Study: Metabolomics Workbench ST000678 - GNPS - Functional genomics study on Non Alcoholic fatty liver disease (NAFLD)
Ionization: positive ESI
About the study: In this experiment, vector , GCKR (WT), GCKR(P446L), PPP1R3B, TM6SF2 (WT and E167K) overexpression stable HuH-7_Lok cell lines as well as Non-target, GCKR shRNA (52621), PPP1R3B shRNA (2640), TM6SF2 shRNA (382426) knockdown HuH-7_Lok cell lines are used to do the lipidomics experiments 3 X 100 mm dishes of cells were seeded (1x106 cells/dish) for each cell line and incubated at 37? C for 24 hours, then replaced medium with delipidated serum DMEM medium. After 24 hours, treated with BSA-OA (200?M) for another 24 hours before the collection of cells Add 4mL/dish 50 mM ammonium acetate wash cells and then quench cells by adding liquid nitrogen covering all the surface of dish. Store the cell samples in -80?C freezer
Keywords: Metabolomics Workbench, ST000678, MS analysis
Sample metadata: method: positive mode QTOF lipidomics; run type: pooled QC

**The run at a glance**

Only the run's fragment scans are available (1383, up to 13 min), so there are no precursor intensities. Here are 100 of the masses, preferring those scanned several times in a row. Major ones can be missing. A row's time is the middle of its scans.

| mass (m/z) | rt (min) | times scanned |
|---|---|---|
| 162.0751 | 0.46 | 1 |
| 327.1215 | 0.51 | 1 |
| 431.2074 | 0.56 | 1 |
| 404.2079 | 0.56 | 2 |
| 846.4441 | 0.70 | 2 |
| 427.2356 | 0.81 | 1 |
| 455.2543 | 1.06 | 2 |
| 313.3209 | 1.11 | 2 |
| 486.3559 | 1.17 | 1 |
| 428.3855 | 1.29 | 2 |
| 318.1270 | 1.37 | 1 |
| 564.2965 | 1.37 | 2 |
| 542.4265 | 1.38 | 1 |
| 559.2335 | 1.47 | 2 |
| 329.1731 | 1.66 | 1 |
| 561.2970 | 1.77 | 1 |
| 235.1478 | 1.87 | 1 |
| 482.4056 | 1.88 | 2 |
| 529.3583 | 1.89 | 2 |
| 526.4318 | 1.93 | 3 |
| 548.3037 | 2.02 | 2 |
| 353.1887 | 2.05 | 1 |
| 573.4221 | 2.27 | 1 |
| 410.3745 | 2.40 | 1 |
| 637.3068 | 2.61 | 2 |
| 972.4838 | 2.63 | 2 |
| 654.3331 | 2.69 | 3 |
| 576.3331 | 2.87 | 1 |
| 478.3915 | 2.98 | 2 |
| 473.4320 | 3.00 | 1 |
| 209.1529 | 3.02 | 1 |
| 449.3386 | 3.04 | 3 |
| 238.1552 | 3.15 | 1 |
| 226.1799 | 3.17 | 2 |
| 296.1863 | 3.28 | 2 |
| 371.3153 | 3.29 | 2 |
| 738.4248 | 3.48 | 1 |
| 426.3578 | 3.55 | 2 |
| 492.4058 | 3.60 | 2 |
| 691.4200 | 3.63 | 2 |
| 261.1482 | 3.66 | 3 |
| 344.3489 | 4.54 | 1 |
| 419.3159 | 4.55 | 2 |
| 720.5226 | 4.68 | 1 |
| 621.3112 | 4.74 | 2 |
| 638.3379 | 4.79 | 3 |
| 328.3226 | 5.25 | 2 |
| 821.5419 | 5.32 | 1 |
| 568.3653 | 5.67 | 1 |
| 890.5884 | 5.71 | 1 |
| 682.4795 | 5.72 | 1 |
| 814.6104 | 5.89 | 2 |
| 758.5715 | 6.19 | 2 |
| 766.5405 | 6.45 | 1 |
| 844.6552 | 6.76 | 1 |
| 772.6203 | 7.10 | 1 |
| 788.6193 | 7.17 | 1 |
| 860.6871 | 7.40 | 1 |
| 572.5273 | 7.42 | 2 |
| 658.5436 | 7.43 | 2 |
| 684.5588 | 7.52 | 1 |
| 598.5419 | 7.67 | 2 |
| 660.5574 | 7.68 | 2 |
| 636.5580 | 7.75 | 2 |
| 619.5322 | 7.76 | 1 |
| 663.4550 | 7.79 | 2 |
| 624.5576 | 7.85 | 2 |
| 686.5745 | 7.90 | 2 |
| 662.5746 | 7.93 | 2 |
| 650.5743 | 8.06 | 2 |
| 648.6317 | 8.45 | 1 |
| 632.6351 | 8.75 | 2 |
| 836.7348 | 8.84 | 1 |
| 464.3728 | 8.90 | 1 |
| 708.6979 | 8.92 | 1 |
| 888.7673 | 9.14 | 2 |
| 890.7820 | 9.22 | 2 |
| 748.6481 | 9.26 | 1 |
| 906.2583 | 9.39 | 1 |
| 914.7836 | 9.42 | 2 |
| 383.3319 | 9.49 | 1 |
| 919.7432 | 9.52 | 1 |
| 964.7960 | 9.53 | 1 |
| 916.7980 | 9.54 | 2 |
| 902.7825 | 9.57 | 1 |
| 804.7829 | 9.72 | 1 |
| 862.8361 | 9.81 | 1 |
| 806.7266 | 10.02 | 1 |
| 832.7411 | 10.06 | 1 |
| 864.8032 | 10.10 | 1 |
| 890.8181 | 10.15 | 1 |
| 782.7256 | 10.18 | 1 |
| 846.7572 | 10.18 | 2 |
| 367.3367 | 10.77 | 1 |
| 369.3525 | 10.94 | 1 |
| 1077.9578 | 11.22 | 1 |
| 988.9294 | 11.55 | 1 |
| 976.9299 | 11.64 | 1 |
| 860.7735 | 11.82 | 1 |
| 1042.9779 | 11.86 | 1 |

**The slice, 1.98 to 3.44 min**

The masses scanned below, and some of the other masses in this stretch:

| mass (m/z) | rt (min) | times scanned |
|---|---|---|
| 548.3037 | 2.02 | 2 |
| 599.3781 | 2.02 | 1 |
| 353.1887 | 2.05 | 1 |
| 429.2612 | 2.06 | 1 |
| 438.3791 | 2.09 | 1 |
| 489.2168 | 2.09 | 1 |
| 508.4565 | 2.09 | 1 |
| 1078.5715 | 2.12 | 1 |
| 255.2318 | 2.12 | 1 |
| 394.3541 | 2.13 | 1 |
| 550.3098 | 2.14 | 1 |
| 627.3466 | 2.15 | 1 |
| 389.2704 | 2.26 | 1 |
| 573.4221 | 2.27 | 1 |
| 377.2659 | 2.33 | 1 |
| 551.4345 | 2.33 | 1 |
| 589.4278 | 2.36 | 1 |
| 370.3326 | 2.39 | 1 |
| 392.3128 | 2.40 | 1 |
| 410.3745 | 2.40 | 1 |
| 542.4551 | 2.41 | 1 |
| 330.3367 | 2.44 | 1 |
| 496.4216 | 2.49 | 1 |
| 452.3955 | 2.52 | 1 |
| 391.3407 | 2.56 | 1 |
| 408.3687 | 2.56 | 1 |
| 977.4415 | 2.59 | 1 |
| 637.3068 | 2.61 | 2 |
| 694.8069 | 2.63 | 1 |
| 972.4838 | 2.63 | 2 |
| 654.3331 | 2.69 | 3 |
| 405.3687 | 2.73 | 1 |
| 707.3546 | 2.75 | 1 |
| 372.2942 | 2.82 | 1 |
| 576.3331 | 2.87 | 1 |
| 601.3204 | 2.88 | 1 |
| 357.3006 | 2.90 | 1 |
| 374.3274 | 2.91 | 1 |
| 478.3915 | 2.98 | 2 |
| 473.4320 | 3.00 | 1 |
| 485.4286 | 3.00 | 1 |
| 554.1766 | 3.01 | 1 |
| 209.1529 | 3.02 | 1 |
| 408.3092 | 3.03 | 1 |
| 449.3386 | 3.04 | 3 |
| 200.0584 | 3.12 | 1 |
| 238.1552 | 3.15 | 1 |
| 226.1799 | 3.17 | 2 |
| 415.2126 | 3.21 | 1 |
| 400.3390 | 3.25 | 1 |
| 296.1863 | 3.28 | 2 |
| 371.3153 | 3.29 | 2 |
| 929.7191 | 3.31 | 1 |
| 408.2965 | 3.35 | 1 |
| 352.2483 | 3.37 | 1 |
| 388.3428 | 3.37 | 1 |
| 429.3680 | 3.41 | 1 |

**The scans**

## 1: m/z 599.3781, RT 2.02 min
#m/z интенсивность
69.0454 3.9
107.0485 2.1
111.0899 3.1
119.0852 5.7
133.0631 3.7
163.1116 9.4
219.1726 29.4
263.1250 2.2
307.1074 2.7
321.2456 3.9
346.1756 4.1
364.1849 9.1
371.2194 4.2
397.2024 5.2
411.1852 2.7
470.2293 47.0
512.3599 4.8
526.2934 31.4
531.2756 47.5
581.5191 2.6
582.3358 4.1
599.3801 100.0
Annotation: By mass alone: 119.0852 C9H11+, 69.0454 C3H5N2+.

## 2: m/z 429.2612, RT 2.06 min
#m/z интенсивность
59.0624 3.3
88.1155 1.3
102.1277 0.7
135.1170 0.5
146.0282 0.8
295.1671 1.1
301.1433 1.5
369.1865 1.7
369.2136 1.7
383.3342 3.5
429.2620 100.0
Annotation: By mass alone: 135.1170 C10H15+, 102.1277 C6H16N+.

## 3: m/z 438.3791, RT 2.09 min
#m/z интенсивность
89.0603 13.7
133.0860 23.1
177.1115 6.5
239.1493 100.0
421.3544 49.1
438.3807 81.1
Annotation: Ion C23H52NO6+, likely [M+NH4]+ of C23H48O6; structure open. Confidence 0.98.
Annotated peaks: 239.1493 C10H23O6+ | 438.3807 precursor
Structure candidates for C23H48O6 [M+NH4]+, most likely first: 20% 2-[2-[2-[2-(2-tridecoxyethoxy)ethoxy]ethoxy]ethoxy]ethanol, CCCCCCCCCCCCCOCCOCCOCCOCCOCCO | 8% CCCCCCCCCCCC(C)OCCOCCOCCOCCOCCO (in silico) | 3% CC(C)CC(C)CCCC(C)CCOCCOCCOCCOCCOCCO | 69% something else

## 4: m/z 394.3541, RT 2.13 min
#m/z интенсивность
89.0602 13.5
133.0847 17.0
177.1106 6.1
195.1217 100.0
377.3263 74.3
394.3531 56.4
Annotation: Ion C21H48NO5+, likely [M+NH4]+ of C21H44O5; structure open. Confidence 0.95. Class: Organooxygen compounds.
Annotated peaks: 195.1217 C8H19O5+ | 377.3263 C21H45O5+ | 394.3531 precursor
Structure candidates for C21H44O5 [M+NH4]+, most likely first: 26% 2-[2-[2-(2-tridecoxyethoxy)ethoxy]ethoxy]ethanol, CCCCCCCCCCCCCOCCOCCOCCOCCO | 3% 2-[2-[2-[2-(11-methyldodecoxy)ethoxy]ethoxy]ethoxy]ethanol, CC(C)CCCCCCCCCCOCCOCCOCCOCCO | 71% something else

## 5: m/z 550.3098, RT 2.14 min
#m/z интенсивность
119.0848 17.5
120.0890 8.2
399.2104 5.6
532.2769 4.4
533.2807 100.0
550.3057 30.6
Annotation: Tentative composition C33H42NO6+. What was isolated is the M+2 isotope of that ion.

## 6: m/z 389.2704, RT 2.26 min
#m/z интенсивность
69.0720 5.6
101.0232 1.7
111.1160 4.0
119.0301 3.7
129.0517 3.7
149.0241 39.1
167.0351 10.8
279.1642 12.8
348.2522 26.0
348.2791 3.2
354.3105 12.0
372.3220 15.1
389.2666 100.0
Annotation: Tentative composition C24H37O4+. The call may need more than this one scan.

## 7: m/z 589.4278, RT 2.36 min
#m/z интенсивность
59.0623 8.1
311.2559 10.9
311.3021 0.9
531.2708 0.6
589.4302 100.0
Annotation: Tentative composition C30H62NaO9+. This ion alone may not settle the call. Confidence 0.56.

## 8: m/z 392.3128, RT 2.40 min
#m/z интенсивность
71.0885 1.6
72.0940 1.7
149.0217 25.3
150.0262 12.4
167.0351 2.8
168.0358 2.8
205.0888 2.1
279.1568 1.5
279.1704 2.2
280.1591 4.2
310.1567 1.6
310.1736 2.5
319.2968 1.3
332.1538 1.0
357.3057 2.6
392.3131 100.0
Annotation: Composition C22H43NNaO3+; not identified further. This ion alone may not settle the call.

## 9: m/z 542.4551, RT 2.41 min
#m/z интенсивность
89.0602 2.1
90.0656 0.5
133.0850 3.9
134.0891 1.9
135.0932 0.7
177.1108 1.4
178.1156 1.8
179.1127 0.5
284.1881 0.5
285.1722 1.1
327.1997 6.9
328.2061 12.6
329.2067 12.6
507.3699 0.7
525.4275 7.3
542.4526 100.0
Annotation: Mass differences fit NH3 to 525.4275. By mass alone: 89.0602 C4H9O2+.

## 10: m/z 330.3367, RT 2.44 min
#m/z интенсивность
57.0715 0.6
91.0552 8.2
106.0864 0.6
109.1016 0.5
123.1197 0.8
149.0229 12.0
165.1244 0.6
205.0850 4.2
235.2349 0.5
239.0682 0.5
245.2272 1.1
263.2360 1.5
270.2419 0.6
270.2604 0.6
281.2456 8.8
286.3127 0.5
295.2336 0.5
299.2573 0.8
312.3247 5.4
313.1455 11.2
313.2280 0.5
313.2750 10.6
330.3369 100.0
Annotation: Tentative composition C20H44NO2+.

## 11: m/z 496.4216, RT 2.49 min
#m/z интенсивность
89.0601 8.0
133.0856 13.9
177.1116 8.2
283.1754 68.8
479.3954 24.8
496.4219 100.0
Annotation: Ion C26H58NO7+, likely [M+NH4]+ of C26H54O7; structure open. Confidence 0.99.
Annotated peaks: 283.1754 C12H27O7+ | 479.3954 C26H55O7+ | 496.4219 precursor

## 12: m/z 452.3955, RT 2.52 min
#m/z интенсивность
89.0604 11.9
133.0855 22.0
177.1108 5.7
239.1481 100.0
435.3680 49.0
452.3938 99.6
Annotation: Ion C24H54NO6+, likely [M+NH4]+ of C24H50O6; structure open. Confidence 0.98. Class: Organooxygen compounds.
Annotated peaks: 239.1481 C10H23O6+ | 435.3680 C24H51O6+ | 452.3938 precursor
Structure candidates for C24H50O6 [M+NH4]+, most likely first: 43% CCCCCCCCCCCCCCOCCOCCOCCOCCOCCO | 5% CCCCCCCCCCCCC(C)OCCOCCOCCOCCOCCO (in silico) | 52% something else

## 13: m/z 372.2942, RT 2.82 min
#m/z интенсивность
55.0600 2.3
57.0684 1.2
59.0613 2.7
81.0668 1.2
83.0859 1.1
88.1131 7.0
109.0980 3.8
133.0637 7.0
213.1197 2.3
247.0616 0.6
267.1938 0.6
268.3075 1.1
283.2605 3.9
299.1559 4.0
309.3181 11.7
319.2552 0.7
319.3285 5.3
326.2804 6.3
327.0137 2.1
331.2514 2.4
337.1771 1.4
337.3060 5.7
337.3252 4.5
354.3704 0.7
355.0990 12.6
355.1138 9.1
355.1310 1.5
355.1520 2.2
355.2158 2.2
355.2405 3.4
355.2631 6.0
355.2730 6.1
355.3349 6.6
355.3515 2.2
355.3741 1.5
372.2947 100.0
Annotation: By mass alone: 83.0859 C6H11+, 59.0613 C2H7N2+.

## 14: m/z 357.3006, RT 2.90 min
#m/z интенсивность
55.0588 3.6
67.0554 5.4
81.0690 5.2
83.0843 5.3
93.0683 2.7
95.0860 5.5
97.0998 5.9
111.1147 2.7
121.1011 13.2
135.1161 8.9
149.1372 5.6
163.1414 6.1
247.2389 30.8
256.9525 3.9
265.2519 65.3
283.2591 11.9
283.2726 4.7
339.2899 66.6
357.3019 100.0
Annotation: [M+H]+ of MG 18:1, C21H40O4; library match, given at the level the spectrum supports. Class: monoacylglycerol.
Annotated peaks: 81.0690 C6H9+ | 83.0843 C6H11+ | 95.0860 C7H11+ | 121.1011 C9H13+ | 135.1161 C10H15+ | 265.2519 C18H33O+ | 339.2899 C21H39O3+ | 357.3019 precursor

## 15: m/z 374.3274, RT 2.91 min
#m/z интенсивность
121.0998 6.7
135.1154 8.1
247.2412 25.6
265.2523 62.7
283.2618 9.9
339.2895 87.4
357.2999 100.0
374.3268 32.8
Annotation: Comes out with scan 14, and together they fit one molecule, C21H40O4, as [M+H]+ there and [M+NH4]+ here. Lipid MG 18:1 (C21H40O4, [M+NH4]+); chains and positions are not fixed. Confidence 0.91.
Annotated peaks: 247.2412 C18H31+ | 265.2523 C18H33O+ | 283.2618 C18H35O2+ | 339.2895 C21H39O3+ | 357.2999 C21H41O4+ | 374.3268 precursor

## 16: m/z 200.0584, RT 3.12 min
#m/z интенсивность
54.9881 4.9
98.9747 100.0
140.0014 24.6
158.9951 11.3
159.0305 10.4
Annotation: Probably not a sample metabolite as such: calcium adduct ion, CaC7H14NO3+. Confidence 0.58.

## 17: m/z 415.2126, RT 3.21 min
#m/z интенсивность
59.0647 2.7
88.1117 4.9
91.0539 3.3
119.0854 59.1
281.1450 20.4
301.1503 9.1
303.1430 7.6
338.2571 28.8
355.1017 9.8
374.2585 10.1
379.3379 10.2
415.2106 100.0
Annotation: By mass alone: 119.0854 C9H11+, 91.0539 C7H7+, 88.1117 C5H14N+.

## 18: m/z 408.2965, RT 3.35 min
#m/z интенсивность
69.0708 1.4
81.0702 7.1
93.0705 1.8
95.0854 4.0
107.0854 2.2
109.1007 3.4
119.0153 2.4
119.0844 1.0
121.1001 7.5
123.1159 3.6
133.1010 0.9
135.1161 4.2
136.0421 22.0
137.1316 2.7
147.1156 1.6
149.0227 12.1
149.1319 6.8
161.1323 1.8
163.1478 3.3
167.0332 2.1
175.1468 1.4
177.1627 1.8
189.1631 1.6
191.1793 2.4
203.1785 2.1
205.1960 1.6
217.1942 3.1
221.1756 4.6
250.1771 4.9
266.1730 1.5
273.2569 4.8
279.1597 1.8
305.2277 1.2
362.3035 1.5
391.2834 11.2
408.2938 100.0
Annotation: Ion C24H42NO2S+, likely [M+H]+ of C24H41NO2S; structure open. Confidence 0.74.
Annotated peaks: 81.0702 C6H9+ | 93.0705 C7H9+ | 95.0854 C7H11+ | 107.0854 C8H11+ | 109.1007 C8H13+ | 119.0153 C4H7O2S+ | 119.0844 C9H11+ | 121.1001 C9H13+ | 123.1159 C9H15+ | 133.1010 C10H13+ | 135.1161 C10H15+ | 136.0421 C4H10NO2S+ | 137.1316 C10H17+ | 147.1156 C11H15+ | 149.1319 C11H17+ | 161.1323 C12H17+ | 163.1478 C12H19+ | 175.1468 C13H19+ | 177.1627 C13H21+ | 189.1631 C14H21+ | 191.1793 C14H23+ | 203.1785 C15H23+ | 205.1960 C15H25+ | 217.1942 C16H25+ | 221.1756 C14H23NO+• | 273.2569 C20H33+ | 305.2277 C20H33S+ | 362.3035 C23H40NO2+ | 408.2938 precursor
Structure candidates for C24H41NO2S [M+H]+, most likely first: 48% COC(=O)C(CS)NCC=C(C)CCC=C(C)CCC=C(C)CCC=C(C)C | 5% COC(=O)C(N)CSCC=C(C)CCC=C(C)CCC=C(C)CCC=C(C)C | 4% COC(=O)C(N)CSC(C=C(C)CCC=C(C)C)CC=C(C)CCC=C(C)C | 43% something else

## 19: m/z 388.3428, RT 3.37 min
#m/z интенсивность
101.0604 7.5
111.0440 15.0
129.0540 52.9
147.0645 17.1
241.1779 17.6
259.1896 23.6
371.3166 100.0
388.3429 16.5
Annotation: Composition C22H46NO4+; not identified further. Confidence 1.00. Class: Fatty Acyls.
Annotated peaks: 101.0604 C5H9O2+ | 111.0440 C6H7O2+ | 129.0540 C6H9O3+ | 147.0645 C6H11O4+ | 259.1896 C14H27O4+ | 371.3166 C22H43O4+ | 388.3429 precursor

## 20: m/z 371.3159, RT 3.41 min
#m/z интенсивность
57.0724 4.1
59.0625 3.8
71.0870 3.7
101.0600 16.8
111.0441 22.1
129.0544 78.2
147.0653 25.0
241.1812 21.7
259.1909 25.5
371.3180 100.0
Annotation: [M+H]+, C22H42O4, CCCCC(CC)COC(=O)CCCCC(=O)OCC(CC)CCCC, Di(2-ethylhexyl) adipate [level 2]. (Lipids and lipid-like molecules > Fatty Acyls).
Annotated peaks: 101.0600 C5H9O2+ | 111.0441 C6H7O2+ | 129.0544 C6H9O3+ | 147.0653 C6H11O4+ | 259.1909 C14H27O4+ (piece *OC(=O)CCCCC(=O)OCC(CC)CCCC) | 371.3180 precursor

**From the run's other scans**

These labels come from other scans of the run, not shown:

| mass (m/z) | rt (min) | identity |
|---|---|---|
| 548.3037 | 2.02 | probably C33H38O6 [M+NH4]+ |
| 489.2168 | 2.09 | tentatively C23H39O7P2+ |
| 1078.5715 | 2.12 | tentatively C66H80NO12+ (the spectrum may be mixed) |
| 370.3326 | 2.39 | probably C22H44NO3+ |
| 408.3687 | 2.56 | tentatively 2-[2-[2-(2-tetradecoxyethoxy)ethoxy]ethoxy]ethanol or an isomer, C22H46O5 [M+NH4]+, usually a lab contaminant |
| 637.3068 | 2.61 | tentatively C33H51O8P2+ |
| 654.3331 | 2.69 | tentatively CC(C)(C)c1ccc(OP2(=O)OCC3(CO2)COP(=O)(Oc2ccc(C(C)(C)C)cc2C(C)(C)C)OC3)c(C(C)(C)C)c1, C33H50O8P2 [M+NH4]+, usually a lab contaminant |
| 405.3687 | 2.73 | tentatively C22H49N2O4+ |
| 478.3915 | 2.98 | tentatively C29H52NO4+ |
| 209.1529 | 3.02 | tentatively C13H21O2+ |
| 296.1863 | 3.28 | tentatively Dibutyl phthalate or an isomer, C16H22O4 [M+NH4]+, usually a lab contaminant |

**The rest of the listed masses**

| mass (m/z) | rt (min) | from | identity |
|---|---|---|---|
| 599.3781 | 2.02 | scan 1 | unlabelled |
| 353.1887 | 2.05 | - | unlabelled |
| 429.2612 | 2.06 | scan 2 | unlabelled |
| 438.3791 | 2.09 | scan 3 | probably C23H48O6 [M+NH4]+, in a PEG-type series, so probably a contaminant |
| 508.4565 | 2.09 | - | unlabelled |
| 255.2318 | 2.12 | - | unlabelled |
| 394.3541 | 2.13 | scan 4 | probably C21H44O5 [M+NH4]+, in a PEG-type series, so probably a contaminant |
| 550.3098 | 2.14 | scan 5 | perhaps an isotope peak of C33H42NO6+ |
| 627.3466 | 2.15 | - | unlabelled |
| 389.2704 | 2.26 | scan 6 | tentatively C24H37O4+ |
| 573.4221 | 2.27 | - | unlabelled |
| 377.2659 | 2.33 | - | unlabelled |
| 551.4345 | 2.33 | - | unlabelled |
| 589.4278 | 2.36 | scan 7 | tentatively C30H62NaO9+ |
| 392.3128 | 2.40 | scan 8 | probably C22H43NNaO3+ |
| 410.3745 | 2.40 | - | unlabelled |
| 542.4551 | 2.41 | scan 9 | unlabelled |
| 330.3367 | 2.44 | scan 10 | tentatively C20H44NO2+ |
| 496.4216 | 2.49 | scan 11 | probably C26H54O7 [M+NH4]+, in a PEG-type series, so probably a contaminant |
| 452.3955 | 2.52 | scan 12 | probably C24H50O6 [M+NH4]+, in a PEG-type series, so probably a contaminant |
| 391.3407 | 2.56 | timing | probably [M+H]+ of the molecule that gives 408.3687 (C22H46O5), usually a lab contaminant |
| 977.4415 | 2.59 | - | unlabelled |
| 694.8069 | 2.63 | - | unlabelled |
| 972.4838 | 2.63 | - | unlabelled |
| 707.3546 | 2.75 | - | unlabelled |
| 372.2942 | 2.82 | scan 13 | unlabelled |
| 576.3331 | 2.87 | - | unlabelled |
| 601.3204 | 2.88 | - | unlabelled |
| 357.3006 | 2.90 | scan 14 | putatively MG 18:1, C21H40O4 [M+H]+ |
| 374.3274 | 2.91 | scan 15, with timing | probably [M+NH4]+ of the molecule that gives 357.3006 (putatively MG 18:1) |
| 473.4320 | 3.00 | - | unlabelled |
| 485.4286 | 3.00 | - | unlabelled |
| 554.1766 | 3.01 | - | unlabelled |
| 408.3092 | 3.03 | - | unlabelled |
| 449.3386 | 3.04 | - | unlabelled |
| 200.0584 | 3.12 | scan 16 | probably a calcium adduct ion |
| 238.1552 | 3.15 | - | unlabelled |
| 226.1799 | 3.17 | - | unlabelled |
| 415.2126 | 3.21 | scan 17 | unlabelled |
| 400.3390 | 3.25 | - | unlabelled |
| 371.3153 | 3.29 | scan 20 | putatively Di(2-ethylhexyl) adipate, C22H42O4 [M+H]+, usually a lab contaminant |
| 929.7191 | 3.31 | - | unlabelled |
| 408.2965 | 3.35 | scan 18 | probably C24H41NO2S [M+H]+ |
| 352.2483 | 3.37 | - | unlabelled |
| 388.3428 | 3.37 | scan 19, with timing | probably [M+NH4]+ of the molecule that gives 371.3153 (putatively Di(2-ethylhexyl) adipate), usually a lab contaminant |
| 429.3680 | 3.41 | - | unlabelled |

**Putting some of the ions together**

- At 2.56 min, 2 masses probably come from one molecule, tentatively 2-[2-[2-(2-tetradecoxyethoxy)ethoxy]ethoxy]ethanol or an isomer (C22H46O5), usually a lab contaminant: 408.3687 [M+NH4]+ and 391.3407 [M+H]+.
- At 2.90 min, 2 masses probably come from one molecule, putatively MG 18:1 (C21H40O4): 357.3006 [M+H]+ and 374.3274 [M+NH4]+.
- At 3.29 min, 2 masses probably come from one molecule, putatively Di(2-ethylhexyl) adipate (C22H42O4), usually a lab contaminant: 371.3153 [M+H]+ and 388.3428 [M+NH4]+.